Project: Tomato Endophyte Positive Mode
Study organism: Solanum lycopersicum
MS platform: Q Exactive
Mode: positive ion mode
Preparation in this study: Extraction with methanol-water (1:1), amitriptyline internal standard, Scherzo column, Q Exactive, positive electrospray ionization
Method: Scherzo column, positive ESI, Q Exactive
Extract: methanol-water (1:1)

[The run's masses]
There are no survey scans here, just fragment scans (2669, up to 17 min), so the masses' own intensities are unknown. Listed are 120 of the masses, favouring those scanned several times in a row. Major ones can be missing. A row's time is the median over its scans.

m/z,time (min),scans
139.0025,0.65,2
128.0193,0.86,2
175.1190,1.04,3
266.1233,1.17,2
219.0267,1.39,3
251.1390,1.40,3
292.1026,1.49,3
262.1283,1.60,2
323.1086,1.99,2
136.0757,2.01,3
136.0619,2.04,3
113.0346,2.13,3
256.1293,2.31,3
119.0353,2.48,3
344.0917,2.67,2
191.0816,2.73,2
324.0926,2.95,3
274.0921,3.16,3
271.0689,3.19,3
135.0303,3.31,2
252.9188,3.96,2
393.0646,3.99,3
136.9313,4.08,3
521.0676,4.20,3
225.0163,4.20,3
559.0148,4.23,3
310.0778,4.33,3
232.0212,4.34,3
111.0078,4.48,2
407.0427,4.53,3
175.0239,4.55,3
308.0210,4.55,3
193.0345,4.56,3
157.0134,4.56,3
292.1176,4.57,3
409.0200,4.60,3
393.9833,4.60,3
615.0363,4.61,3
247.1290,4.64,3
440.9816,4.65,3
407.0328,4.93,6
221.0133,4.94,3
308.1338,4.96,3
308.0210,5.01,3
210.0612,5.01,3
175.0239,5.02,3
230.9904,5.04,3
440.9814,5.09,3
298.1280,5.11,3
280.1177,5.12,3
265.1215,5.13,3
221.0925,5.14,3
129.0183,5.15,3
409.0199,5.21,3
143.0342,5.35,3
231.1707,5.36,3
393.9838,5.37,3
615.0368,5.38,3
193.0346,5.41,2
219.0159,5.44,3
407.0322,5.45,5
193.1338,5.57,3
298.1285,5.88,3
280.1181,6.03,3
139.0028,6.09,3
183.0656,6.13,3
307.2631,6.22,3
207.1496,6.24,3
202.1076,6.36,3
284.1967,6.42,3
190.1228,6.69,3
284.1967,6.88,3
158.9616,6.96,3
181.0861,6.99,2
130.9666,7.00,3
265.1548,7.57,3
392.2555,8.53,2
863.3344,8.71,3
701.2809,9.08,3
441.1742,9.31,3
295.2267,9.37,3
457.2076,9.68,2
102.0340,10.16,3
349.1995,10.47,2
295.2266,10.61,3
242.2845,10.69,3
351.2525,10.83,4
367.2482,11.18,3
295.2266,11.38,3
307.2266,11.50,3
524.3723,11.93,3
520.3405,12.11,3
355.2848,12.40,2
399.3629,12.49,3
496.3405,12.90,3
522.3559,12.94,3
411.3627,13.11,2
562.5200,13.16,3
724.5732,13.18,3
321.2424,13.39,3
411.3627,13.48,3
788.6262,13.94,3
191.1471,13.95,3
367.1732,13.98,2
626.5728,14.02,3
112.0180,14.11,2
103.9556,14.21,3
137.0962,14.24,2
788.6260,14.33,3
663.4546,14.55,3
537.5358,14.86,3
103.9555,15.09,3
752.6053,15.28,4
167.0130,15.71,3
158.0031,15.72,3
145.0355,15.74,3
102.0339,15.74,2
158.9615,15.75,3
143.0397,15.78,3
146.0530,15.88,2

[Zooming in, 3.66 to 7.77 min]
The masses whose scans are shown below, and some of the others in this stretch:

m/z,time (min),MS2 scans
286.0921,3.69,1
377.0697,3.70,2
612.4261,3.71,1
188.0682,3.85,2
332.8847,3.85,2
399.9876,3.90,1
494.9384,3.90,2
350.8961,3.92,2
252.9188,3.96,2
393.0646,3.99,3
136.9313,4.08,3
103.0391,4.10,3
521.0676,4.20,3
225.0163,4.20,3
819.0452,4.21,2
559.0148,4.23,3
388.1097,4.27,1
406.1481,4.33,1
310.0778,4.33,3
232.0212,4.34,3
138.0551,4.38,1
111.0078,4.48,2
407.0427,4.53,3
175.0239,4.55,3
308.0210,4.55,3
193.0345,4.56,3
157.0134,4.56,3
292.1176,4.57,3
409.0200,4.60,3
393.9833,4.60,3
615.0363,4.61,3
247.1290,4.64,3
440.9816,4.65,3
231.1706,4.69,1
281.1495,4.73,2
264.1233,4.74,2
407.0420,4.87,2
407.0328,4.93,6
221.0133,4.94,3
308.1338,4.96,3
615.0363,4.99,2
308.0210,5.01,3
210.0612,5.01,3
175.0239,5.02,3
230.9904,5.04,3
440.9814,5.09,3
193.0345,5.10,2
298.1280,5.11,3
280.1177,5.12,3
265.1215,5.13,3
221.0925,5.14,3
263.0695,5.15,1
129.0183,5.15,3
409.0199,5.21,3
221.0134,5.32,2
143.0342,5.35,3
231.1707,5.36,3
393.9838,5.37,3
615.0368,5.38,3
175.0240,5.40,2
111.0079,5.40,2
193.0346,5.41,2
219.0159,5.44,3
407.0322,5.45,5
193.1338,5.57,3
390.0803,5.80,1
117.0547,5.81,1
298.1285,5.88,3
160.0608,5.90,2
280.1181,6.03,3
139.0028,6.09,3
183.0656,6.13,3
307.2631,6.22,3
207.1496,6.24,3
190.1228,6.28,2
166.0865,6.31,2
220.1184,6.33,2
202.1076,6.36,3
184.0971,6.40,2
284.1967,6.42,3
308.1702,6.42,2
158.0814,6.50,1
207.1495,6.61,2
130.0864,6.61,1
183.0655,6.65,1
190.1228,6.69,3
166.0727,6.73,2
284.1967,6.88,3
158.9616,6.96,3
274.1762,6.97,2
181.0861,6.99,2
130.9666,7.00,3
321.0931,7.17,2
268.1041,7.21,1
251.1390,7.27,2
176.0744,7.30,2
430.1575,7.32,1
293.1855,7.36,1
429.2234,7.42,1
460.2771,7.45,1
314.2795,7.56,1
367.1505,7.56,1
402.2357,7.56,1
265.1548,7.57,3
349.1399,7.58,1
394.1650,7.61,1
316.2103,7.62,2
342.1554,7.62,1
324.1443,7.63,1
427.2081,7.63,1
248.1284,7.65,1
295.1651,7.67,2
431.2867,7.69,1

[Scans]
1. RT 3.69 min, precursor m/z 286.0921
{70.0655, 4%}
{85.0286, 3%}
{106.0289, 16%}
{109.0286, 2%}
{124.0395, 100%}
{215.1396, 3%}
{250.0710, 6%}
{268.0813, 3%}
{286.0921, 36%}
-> The ion is C12H16NO7+. Estimated probability 1.00.
Ranked candidates:
- Buchananine, O=C(OCC1OC(O)C(O)C(O)C1O)c1cccnc1 as [M+H]+ (0.25)
- O=CC(O)C(O)C(O)C(O)COC(=O)c1ccncc1 as [M+H]+ (0.06)
- O=CC(O)C(O)C(O)C(O)COC(=O)c1cccnc1 as [M+H]+ (0.05)
- N-Glucosylnicotinate, O=C(O)c1ccc[n+](C2OC(CO)C(O)C(O)C2O)c1 as [M]+ (0.03)
- none of these (0.61)

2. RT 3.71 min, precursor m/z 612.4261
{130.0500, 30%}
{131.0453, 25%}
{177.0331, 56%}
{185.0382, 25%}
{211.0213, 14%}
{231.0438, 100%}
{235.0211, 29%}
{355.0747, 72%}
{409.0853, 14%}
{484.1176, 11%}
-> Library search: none. Formula: undetermined. Small ions: 130.0500 C5H8NO3+.

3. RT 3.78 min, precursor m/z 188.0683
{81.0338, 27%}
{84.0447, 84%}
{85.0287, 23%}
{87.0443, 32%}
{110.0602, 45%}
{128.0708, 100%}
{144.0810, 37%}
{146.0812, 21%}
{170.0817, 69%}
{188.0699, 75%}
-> The ion is C9H11NNaO2+. Another ion of the same compound would help confirm this. Estimated probability 0.97.

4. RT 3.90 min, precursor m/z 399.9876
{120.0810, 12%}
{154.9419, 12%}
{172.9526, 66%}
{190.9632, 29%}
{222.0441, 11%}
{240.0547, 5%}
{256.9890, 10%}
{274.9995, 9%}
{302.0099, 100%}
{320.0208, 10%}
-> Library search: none. Formula: undetermined. Precursor loses HPO3 to 320.0208, H3PO4 to 302.0099. Small ions: 120.0810 C8H10N+.

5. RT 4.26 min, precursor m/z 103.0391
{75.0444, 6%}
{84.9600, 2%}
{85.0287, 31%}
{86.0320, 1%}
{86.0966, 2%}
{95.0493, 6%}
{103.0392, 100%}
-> Peaks explained: 85.0287 C4H5O2+, 75.0444 C3H7O2+. Likely formula C4H6O3 ([M+H]+, ion C4H7O3+). Estimated probability 0.98.
Ranked candidates for C4H6O3 [M+H]+:
- Acetoacetic acid, CC(=O)CC(=O)O (0.20)
- 3-hydroxyoxolan-2-one, O=C1OCCC1O (0.07)
- O=C1CC(O)CO1 (0.05)
- 2-Oxobutyric acid, CCC(=O)C(=O)O (0.04)
- none of these (0.64)

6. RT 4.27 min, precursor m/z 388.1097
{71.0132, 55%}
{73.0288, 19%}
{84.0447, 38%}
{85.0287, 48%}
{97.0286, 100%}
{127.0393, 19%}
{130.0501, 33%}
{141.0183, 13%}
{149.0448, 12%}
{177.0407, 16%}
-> The ion is C12H22NO13+. Estimated probability 0.92.

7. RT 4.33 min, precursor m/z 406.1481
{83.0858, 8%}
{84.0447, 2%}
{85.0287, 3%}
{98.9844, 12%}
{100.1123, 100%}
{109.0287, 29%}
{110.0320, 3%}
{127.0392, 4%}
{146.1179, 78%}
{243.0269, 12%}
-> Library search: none. Formula candidates: C18H25NNaO8+, score 0.30. Small ions: 146.1179 C7H16NO2+, 109.0287 C6H5O2+, 100.1123 C6H14N+, 83.0858 C6H11+.

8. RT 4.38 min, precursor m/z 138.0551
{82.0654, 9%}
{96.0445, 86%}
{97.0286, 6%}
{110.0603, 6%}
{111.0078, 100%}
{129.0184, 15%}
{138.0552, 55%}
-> The ion is C7H8NO2+. Possibly formed in the source.

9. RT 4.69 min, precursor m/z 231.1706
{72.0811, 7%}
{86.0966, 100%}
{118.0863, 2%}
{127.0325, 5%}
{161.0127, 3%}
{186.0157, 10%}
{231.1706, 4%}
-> [M+H]+ of C11H22N2O3; a weak lead is H-Ile-Val-OH, CCC(C)C(N)C(=O)NC(C(=O)O)C(C)C or something close to it. Estimated probability 0.57. Class: Carboxylic acids and derivatives.
Ranked candidates for C11H22N2O3 [M+H]+:
- H-Ile-Val-OH, CCC(C)C(N)C(=O)NC(C(=O)O)C(C)C (0.26)
- Leucylvaline, CC(C)CC(N)C(=O)NC(C(=O)O)C(C)C (0.06)
- none of these (0.68)

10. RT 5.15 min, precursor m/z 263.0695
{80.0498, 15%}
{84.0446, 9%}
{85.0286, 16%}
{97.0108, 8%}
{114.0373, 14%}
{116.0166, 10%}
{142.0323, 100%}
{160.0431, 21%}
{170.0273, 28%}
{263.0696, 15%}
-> The ion is C9H15N2O5S+. Estimated probability 0.99. Class: Carboxylic acids and derivatives.
Ranked candidates for C9H16N2O6S [M+H-H2O]+:
- O=C(O)CCC(O)NC(CS)C(=O)NCC(=O)O (in silico) (0.16)
- none of these (0.84)

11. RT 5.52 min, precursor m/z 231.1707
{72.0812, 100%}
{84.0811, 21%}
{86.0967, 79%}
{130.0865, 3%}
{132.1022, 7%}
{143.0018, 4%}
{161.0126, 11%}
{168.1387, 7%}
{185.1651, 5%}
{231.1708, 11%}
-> The ion is C11H23N2O3+. Estimated probability 1.00.

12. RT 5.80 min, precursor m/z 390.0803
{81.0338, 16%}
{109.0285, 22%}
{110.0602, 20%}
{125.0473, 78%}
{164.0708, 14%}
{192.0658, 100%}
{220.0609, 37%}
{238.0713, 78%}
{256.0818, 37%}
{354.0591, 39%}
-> Likely formula C11H20NO12P ([M+H]+, ion C11H21NO12P+). Estimated probability 0.94.
Ranked candidates for C11H20NO12P [M+H]+:
- O=C(O)CCC(NCC(=O)C(O)C(O)C(O)COP(=O)(O)O)C(=O)O (in silico) (0.12)
- none of these (0.88)

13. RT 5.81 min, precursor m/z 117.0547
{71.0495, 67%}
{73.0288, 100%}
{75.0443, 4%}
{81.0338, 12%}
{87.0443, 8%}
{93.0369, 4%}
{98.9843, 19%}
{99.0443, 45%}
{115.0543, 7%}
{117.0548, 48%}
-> Likely formula C5H8O3 ([M+H]+, ion C5H9O3+). Estimated probability 0.83.

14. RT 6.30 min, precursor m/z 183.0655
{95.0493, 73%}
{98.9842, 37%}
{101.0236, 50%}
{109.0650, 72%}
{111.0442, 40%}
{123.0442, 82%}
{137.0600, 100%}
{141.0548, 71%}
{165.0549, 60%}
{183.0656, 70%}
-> The ion is C9H11O4+. Estimated probability 0.99.

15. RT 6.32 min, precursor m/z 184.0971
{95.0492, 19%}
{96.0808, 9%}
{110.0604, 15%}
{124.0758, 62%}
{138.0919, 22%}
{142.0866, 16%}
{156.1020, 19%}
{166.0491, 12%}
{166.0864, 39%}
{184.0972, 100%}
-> Assigned product ions: 166.0864 C9H12NO2+, 156.1020 C8H14NO2+, 138.0919 C8H12NO+, 124.0758 C7H10NO+. The ion is C9H14NO3+. Estimated probability 0.99.

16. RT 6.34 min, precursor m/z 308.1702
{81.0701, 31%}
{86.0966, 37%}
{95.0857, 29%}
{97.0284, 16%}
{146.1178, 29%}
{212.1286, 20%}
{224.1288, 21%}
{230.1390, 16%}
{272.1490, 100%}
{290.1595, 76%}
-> Peaks explained: 290.1595 C13H24NO6+, 272.1490 C13H22NO5+, 86.0966 C5H12N+. Likely formula C13H25NO7 ([M+H]+, ion C13H26NO7+). Estimated probability 0.90.

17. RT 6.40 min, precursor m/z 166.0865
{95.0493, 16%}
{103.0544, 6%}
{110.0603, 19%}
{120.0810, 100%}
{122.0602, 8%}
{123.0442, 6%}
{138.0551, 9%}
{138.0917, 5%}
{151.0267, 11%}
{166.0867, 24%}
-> The ion is C9H12NO2+. Possibly formed in the source. Estimated probability 1.00.

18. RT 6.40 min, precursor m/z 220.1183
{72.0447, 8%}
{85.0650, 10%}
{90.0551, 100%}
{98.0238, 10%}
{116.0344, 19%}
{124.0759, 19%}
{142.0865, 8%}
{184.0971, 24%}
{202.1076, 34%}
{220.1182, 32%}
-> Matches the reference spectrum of pantothenic acid. Formula C9H17NO5, ion [M+H]+, structure CC(C)(CO)C(O)C(=O)NCCC(=O)O.

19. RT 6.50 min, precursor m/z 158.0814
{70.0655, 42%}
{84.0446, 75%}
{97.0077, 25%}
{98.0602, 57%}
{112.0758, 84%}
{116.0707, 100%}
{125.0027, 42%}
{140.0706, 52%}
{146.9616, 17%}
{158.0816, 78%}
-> Assigned ions: 116.0707 C5H10NO2+, 112.0758 C6H10NO+. The ion is C7H12NO3+. Estimated probability 1.00.
Ranked candidates for C7H11NO3 [M+H]+:
- N-acetylproline, CC(=O)N1CCCC1C(=O)O (0.07)
- 1-acetylpyrrolidine-3-carboxylic acid, CC(=O)N1CCC(C(=O)O)C1 (0.05)
- none of these (0.88)

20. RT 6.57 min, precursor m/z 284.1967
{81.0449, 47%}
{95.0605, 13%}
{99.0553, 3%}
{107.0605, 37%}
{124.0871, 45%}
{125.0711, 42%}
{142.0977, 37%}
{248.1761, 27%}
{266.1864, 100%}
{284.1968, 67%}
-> Likely formula C14H25N3O3 ([M+H]+, ion C14H26N3O3+). Estimated probability 1.00.
Ranked candidates for C14H25N3O3 [M+H]+:
- CCCCCC(O)CC(=O)NC(CO)Cc1cnc[nH]1 (in silico) (0.07)
- CCC(O)CCCCC(=O)NC(CO)Cc1cnc[nH]1 (in silico) (0.03)
- O=C(CCCCCCCO)NC(CO)Cc1cnc[nH]1 (in silico) (0.03)
- none of these (0.87)

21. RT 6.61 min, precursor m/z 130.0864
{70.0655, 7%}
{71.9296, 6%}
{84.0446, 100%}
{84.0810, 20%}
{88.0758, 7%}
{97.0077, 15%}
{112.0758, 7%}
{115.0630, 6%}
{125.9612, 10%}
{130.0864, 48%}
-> Fragments: 112.0758 C6H10NO+, 88.0758 C4H10NO+, 84.0810 C5H10N+, 84.0446 C4H6NO+, 70.0655 C4H8N+. The ion is C6H12NO2+. Estimated probability 1.00.

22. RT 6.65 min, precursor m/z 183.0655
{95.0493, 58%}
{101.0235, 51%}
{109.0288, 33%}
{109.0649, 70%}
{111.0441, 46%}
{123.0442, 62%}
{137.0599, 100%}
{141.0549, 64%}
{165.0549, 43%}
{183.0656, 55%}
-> The ion is C9H11O4+. Estimated probability 0.99.

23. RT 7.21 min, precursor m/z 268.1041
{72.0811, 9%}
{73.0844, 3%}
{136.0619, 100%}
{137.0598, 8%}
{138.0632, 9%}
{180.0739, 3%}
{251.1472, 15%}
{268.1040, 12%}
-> Best structure, with high confidence: Adenosine, Nc1ncnc2c1ncn2C1OC(CO)C(O)C1O (C10H13N5O4, [M+H]+). Estimated probability 0.96.
Ranked candidates for C10H13N5O4 [M+H]+:
- Adenosine, Nc1ncnc2c1ncn2C1OC(CO)C(O)C1O (0.96)
- none of these (0.04)

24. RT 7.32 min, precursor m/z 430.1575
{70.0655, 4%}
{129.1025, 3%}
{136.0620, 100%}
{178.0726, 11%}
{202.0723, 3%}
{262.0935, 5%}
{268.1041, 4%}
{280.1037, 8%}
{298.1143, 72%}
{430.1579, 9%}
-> Likely formula C16H23N5O9 ([M+H]+, ion C16H24N5O9+). Estimated probability 0.99.
Ranked candidates for C16H23N5O9 [M+H]+:
- OCC1OC(Nc2ncnc3c2ncn3C2OC(CO)C(O)C2O)C(O)C(O)C1O (in silico) (0.10)
- N=C1N=CN=C2N(C3OC(CO)C(O)C3O)C=NC12C1OC(CO)C(O)C(O)C1O (0.07)
- O=C(CNc1ncnc2c1ncn2C1OC(CO)C(O)C1O)C(O)C(O)C(O)CO (in silico) (0.03)
- none of these (0.80)

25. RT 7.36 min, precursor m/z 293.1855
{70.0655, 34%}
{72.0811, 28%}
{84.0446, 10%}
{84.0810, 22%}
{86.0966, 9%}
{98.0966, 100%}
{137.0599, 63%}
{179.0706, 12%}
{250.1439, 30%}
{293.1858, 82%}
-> Fragments: 137.0599 C8H9O2+, 98.0966 C6H12N+, 70.0655 C4H8N+. Likely formula C16H24N2O3 ([M+H]+, ion C16H25N2O3+). Estimated probability 0.82.

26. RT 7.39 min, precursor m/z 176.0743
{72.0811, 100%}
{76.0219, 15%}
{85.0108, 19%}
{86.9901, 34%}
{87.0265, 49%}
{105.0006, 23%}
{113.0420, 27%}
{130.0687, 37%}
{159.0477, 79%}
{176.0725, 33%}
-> Peaks explained: 159.0477 C7H11O2S+, 87.0265 C4H7S+, 72.0811 C4H10N+. Likely formula C7H13NO2S ([M+H]+, ion C7H14NO2S+). Estimated probability 0.98.
Ranked candidates for C7H13NO2S [M+H]+:
- 2-propyl-1,3-thiazolidine-4-carboxylic acid, CCCC1NC(C(=O)O)CS1 (0.42)
- 2-propan-2-yl-1,3-thiazolidine-4-carboxylic acid, CC(C)C1NC(C(=O)O)CS1 (0.15)
- none of these (0.43)

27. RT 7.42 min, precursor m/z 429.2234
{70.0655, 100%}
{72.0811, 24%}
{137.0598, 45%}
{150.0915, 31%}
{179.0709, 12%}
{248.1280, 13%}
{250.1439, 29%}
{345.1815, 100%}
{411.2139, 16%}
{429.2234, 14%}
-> Likely formula C20H32N2O8 ([M+H]+, ion C20H33N2O8+). Estimated probability 0.90. Class: Phenols.
Ranked candidates for C20H32N2O8 [M+H]+:
- COc1cc(CCC(=O)NCCCCNCC(=O)C(O)C(O)C(O)CO)ccc1O (in silico) (0.22)
- none of these (0.78)

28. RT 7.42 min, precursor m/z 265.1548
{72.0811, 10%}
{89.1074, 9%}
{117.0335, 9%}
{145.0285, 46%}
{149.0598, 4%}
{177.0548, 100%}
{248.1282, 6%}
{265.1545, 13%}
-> Feruloylputrescine, C14H20N2O3, [M+H]+, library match (level 2). SMILES C(CCCN)NC(=O)C=Cc1ccc(O)c(OC)c1

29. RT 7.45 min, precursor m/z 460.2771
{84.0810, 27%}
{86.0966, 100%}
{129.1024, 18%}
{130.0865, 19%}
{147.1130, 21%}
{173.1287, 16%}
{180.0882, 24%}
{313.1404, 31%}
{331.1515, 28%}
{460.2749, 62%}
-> Assigned product ions: 331.1515 C14H23N2O7+, 313.1404 C14H21N2O6+, 180.0882 C7H10N5O+, 147.1130 C6H15N2O2+, 86.0966 C5H12N+, 84.0810 C5H10N+. Likely formula C20H37N5O7 ([M+H]+, ion C20H38N5O7+). Estimated probability 0.92.

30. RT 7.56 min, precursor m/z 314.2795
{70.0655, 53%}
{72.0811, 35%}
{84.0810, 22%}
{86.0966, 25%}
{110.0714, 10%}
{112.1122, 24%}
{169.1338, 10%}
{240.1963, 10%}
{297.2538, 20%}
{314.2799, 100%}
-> Fragments: 112.1122 C7H14N+, 86.0966 C5H12N+, 72.0811 C4H10N+, 70.0655 C4H8N+. Likely formula C17H35N3O2 ([M+H]+, ion C17H36N3O2+). Estimated probability 0.77.

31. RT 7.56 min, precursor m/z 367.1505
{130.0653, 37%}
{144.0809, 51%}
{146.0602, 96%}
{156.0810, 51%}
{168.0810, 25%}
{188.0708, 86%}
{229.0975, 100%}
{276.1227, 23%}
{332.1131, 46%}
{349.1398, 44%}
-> Peaks explained: 229.0975 C13H13N2O2+, 188.0708 C11H10NO2+, 146.0602 C9H8NO+. C17H22N2O7, [M+H]+: 1-beta-D-Glucopyranosyl-L-tryptophan or an isomer (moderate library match). NC(Cc1cn(C2OC(CO)C(O)C(O)C2O)c2ccccc12)C(=O)O

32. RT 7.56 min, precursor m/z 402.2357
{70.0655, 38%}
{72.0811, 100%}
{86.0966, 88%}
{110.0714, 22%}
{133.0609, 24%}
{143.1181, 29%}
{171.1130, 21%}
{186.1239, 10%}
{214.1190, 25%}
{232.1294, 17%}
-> Likely formula C17H31N5O6 ([M+H]+, ion C17H32N5O6+). Estimated probability 0.98.

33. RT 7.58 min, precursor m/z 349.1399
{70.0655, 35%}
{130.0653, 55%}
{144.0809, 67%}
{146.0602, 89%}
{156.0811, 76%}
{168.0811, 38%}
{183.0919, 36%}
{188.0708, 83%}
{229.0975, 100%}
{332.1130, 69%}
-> Elutes with scan 31, and the two masses fit one molecule, C17H22N2O7, as [M+H]+ there and [M+H-H2O]+ here. The ion is then C17H21N2O6+.

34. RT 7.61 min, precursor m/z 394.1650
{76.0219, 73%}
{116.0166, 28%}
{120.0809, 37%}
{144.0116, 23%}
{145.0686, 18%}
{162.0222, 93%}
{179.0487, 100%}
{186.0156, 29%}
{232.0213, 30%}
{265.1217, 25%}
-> Assigned product ions: 232.0213 C6H6N3O7+, 186.0156 C5H4N3O5+, 162.0222 C5H8NO3S+, 120.0809 C8H10N+, 116.0166 C4H6NOS+, 76.0219 C2H6NS+. Likely formula C15H27N3O7S ([M+H]+, ion C15H28N3O7S+). Estimated probability 0.99.
Ranked candidates for C15H27N3O7S [M+H]+:
- CC(C)(CCO)SCC(NC(=O)CCC(N)C(=O)O)C(=O)NCC(=O)O (0.14)
- none of these (0.86)

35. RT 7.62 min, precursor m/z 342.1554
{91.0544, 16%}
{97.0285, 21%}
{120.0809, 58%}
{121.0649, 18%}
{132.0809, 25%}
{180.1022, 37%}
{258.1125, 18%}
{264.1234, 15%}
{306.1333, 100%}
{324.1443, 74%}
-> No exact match. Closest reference: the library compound, O=CC(NC(Cc1ccccc1)C(=O)O)C(O)C(O)C(O)CO ([M+H]+ 328.1391), shifted by +14.0157 (+CH2). Likely C16H23NO7, observed as [M+H]+. The scaffold is a hypothesis.

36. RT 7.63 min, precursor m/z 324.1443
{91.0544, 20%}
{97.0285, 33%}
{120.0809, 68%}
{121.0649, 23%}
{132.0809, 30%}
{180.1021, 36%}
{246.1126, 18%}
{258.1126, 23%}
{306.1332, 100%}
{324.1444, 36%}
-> Appears at about the same time as scan 35, and the two masses fit one molecule, C16H23NO7, as [M+H]+ there and [M+H-H2O]+ here. So this ion is probably C16H22NO6+.

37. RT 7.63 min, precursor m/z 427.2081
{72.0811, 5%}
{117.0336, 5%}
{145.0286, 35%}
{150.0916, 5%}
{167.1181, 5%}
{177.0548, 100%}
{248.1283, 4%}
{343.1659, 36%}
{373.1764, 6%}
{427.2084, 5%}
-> Likely formula C20H30N2O8 ([M+H]+, ion C20H31N2O8+). Estimated probability 0.93.
Ranked candidates for C20H30N2O8 [M+H]+:
- COc1cc(C=CC(=O)NCCCCNCC(=O)C(O)C(O)C(O)CO)ccc1O (in silico) (0.21)
- none of these (0.79)

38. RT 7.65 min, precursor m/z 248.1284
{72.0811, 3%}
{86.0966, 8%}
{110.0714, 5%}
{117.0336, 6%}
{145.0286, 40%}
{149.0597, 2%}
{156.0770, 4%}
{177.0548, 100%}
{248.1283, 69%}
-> This mass peaks at the same time as that of scan 28, and together they fit one molecule, C14H20N2O3, as [M+H]+ there and [M+H-NH3]+ here. The ion is then C14H18NO3+.

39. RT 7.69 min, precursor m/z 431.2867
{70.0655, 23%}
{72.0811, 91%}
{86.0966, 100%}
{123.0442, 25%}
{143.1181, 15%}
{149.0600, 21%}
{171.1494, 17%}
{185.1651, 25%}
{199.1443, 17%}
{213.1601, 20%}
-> Fragment formulas: 123.0442 C7H7O2+, 86.0966 C5H12N+, 72.0811 C4H10N+. Likely formula C20H38N4O6 ([M+H]+, ion C20H39N4O6+). Estimated probability 0.95.

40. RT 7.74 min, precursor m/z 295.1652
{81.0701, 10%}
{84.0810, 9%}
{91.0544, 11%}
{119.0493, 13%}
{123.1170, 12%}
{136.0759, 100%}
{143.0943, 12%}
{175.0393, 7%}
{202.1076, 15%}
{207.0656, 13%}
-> Fragments: 207.0656 C11H11O4+, 202.1076 C9H16NO4+, 136.0759 C8H10NO+, 119.0493 C8H7O+. Likely formula C15H22N2O4 ([M+H]+, ion C15H23N2O4+). Estimated probability 0.99.
Ranked candidates for C15H22N2O4 [M+H]+:
- H-Tyr-Ile-OH, CCC(C)C(NC(=O)C(N)Cc1ccc(O)cc1)C(=O)O (0.09)
- H-Tyr-Leu-OH, CC(C)CC(NC(=O)C(N)Cc1ccc(O)cc1)C(=O)O (0.08)
- none of these (0.83)

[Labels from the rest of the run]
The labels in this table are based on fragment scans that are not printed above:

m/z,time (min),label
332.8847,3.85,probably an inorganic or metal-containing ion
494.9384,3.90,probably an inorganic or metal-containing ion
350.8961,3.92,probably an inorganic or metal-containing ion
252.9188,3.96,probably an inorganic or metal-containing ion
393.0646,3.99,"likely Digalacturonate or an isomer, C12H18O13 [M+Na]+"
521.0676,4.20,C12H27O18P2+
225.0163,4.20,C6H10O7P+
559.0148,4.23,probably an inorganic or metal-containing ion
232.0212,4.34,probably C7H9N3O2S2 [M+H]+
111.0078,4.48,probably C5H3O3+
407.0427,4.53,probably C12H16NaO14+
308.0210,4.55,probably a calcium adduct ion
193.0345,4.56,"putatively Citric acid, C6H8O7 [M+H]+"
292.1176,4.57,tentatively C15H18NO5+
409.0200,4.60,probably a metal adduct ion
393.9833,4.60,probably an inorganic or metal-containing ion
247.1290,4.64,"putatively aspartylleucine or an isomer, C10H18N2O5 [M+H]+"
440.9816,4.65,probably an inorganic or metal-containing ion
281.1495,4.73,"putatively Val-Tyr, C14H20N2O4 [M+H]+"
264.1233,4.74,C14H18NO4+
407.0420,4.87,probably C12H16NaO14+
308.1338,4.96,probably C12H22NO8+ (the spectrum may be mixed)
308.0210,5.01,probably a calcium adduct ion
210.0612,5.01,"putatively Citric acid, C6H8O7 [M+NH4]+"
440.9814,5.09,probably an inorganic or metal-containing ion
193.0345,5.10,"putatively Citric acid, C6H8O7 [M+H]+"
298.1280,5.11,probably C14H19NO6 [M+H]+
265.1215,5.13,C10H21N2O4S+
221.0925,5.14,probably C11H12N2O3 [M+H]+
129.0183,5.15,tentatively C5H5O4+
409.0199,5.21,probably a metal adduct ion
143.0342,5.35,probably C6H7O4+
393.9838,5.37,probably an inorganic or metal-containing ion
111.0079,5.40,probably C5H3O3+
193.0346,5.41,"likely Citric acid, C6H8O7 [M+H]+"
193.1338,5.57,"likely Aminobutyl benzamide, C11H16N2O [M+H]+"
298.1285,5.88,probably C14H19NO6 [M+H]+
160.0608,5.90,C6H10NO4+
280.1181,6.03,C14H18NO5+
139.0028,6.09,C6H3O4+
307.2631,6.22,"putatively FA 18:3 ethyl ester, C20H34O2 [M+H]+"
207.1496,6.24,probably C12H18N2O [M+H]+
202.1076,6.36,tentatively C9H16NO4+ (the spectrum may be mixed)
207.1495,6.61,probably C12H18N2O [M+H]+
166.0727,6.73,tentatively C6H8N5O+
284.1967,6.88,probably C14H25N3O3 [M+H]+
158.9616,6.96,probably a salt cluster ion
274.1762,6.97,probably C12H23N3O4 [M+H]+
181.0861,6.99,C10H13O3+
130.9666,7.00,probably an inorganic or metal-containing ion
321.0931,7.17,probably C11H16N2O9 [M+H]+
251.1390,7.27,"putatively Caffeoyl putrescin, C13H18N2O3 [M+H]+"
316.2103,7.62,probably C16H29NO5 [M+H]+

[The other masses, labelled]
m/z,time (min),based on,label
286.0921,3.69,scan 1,C12H16NO7+
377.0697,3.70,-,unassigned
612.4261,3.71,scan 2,unassigned
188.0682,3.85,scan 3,probably C9H11NNaO2+
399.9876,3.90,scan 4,unassigned
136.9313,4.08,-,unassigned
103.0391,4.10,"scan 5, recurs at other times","probably C4H6O3 [M+H]+ (perhaps background, or a peak's tail)"
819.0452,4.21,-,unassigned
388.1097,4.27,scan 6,C12H22NO13+
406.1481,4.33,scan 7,unassigned
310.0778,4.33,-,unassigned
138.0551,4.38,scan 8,probably C7H8NO2+
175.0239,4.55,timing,probably [M+H-H2O]+ of the molecule that gives 193.0345 (putatively Citric acid)
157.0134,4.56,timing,probably [M+H-2H2O]+ of the molecule that gives 193.0345 (putatively Citric acid)
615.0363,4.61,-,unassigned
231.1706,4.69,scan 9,"tentatively H-Ile-Val-OH or an isomer, C11H22N2O3 [M+H]+"
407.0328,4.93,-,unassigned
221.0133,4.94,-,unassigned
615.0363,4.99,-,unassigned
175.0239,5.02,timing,probably [M+H-H2O]+ of the molecule that gives 193.0345 (putatively Citric acid)
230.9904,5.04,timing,probably [M+K]+ of the molecule that gives 193.0345 (putatively Citric acid)
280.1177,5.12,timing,probably [M+H-H2O]+ of the molecule that gives 298.1280 (C14H19NO6)
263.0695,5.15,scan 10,C9H15N2O5S+
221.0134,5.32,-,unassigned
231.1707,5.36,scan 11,C11H23N2O3+
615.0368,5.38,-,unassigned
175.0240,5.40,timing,probably [M+H-H2O]+ of the molecule that gives 193.0346 (likely Citric acid)
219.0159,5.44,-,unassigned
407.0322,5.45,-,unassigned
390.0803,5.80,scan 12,probably C11H20NO12P [M+H]+
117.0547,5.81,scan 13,probably C5H8O3 [M+H]+
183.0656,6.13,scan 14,C9H11O4+
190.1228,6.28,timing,probably [M+H-NH3]+ of the molecule that gives 207.1496 (C12H18N2O)
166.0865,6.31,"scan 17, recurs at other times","C9H12NO2+ (perhaps background, or a peak's tail)"
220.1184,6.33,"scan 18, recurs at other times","putatively pantothenic acid, C9H17NO5 [M+H]+ (perhaps background, or a peak's tail)"
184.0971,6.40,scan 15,C9H14NO3+
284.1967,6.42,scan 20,probably C14H25N3O3 [M+H]+
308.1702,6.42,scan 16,probably C13H25NO7 [M+H]+
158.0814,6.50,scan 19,C7H12NO3+
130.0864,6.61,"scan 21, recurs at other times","C6H12NO2+ (perhaps background, or a peak's tail)"
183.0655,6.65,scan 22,C9H11O4+
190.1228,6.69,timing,probably [M+H-NH3]+ of the molecule that gives 207.1495 (C12H18N2O)
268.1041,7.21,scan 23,"Adenosine, C10H13N5O4 [M+H]+"
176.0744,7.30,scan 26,probably C7H13NO2S [M+H]+
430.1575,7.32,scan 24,probably C16H23N5O9 [M+H]+
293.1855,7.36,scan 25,probably C16H24N2O3 [M+H]+
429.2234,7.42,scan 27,probably C20H32N2O8 [M+H]+
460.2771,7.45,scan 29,probably C20H37N5O7 [M+H]+
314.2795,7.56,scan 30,probably C17H35N3O2 [M+H]+
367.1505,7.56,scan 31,"tentatively 1-beta-D-Glucopyranosyl-L-tryptophan or an isomer, C17H22N2O7 [M+H]+"
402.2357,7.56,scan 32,probably C17H31N5O6 [M+H]+
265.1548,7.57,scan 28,"putatively Feruloylputrescine, C14H20N2O3 [M+H]+"
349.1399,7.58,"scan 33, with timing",probably [M+H-H2O]+ of the molecule that gives 367.1505 (tentatively 1-beta-D-Glucopyranosyl-L-tryptophan or an isomer)
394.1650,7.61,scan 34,probably C15H27N3O7S [M+H]+
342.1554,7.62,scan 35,probably C16H23NO7 [M+H]+
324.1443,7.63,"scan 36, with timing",probably [M+H-H2O]+ of the molecule that gives 342.1554 (C16H23NO7)
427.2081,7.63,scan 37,probably C20H30N2O8 [M+H]+
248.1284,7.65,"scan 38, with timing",probably [M+H-NH3]+ of the molecule that gives 265.1548 (putatively Feruloylputrescine)
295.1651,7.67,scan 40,probably C15H22N2O4 [M+H]+
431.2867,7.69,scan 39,probably C20H38N4O6 [M+H]+

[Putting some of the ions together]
- At 4.56 min, 3 masses probably come from one molecule, putatively Citric acid (C6H8O7): 193.0345 [M+H]+, 175.0239 [M+H-H2O]+ and 157.0134 [M+H-2H2O]+.
- At 5.10 min, 3 masses probably come from one molecule, putatively Citric acid (C6H8O7): 193.0345 [M+H]+, 230.9904 [M+K]+ and 175.0239 [M+H-H2O]+.
- At 5.11 min, 2 masses probably come from one molecule, C14H19NO6: 298.1280 [M+H]+ and 280.1177 [M+H-H2O]+.
- At 5.41 min, 2 masses probably come from one molecule, likely Citric acid (C6H8O7): 193.0346 [M+H]+ and 175.0240 [M+H-H2O]+.
- At 6.24 min, 2 masses probably come from one molecule, C12H18N2O: 207.1496 [M+H]+ and 190.1228 [M+H-NH3]+.
- At 6.61 min, 2 masses probably come from one molecule, C12H18N2O: 207.1495 [M+H]+ and 190.1228 [M+H-NH3]+.
- At 7.56 min, 2 masses probably come from one molecule, tentatively 1-beta-D-Glucopyranosyl-L-tryptophan or an isomer (C17H22N2O7): 367.1505 [M+H]+ and 349.1399 [M+H-H2O]+.
- At 7.57 min, 2 masses probably come from one molecule, putatively Feruloylputrescine (C14H20N2O3): 265.1548 [M+H]+ and 248.1284 [M+H-NH3]+.
- At 7.62 min, 2 masses probably come from one molecule, C16H23NO7: 342.1554 [M+H]+ and 324.1443 [M+H-H2O]+.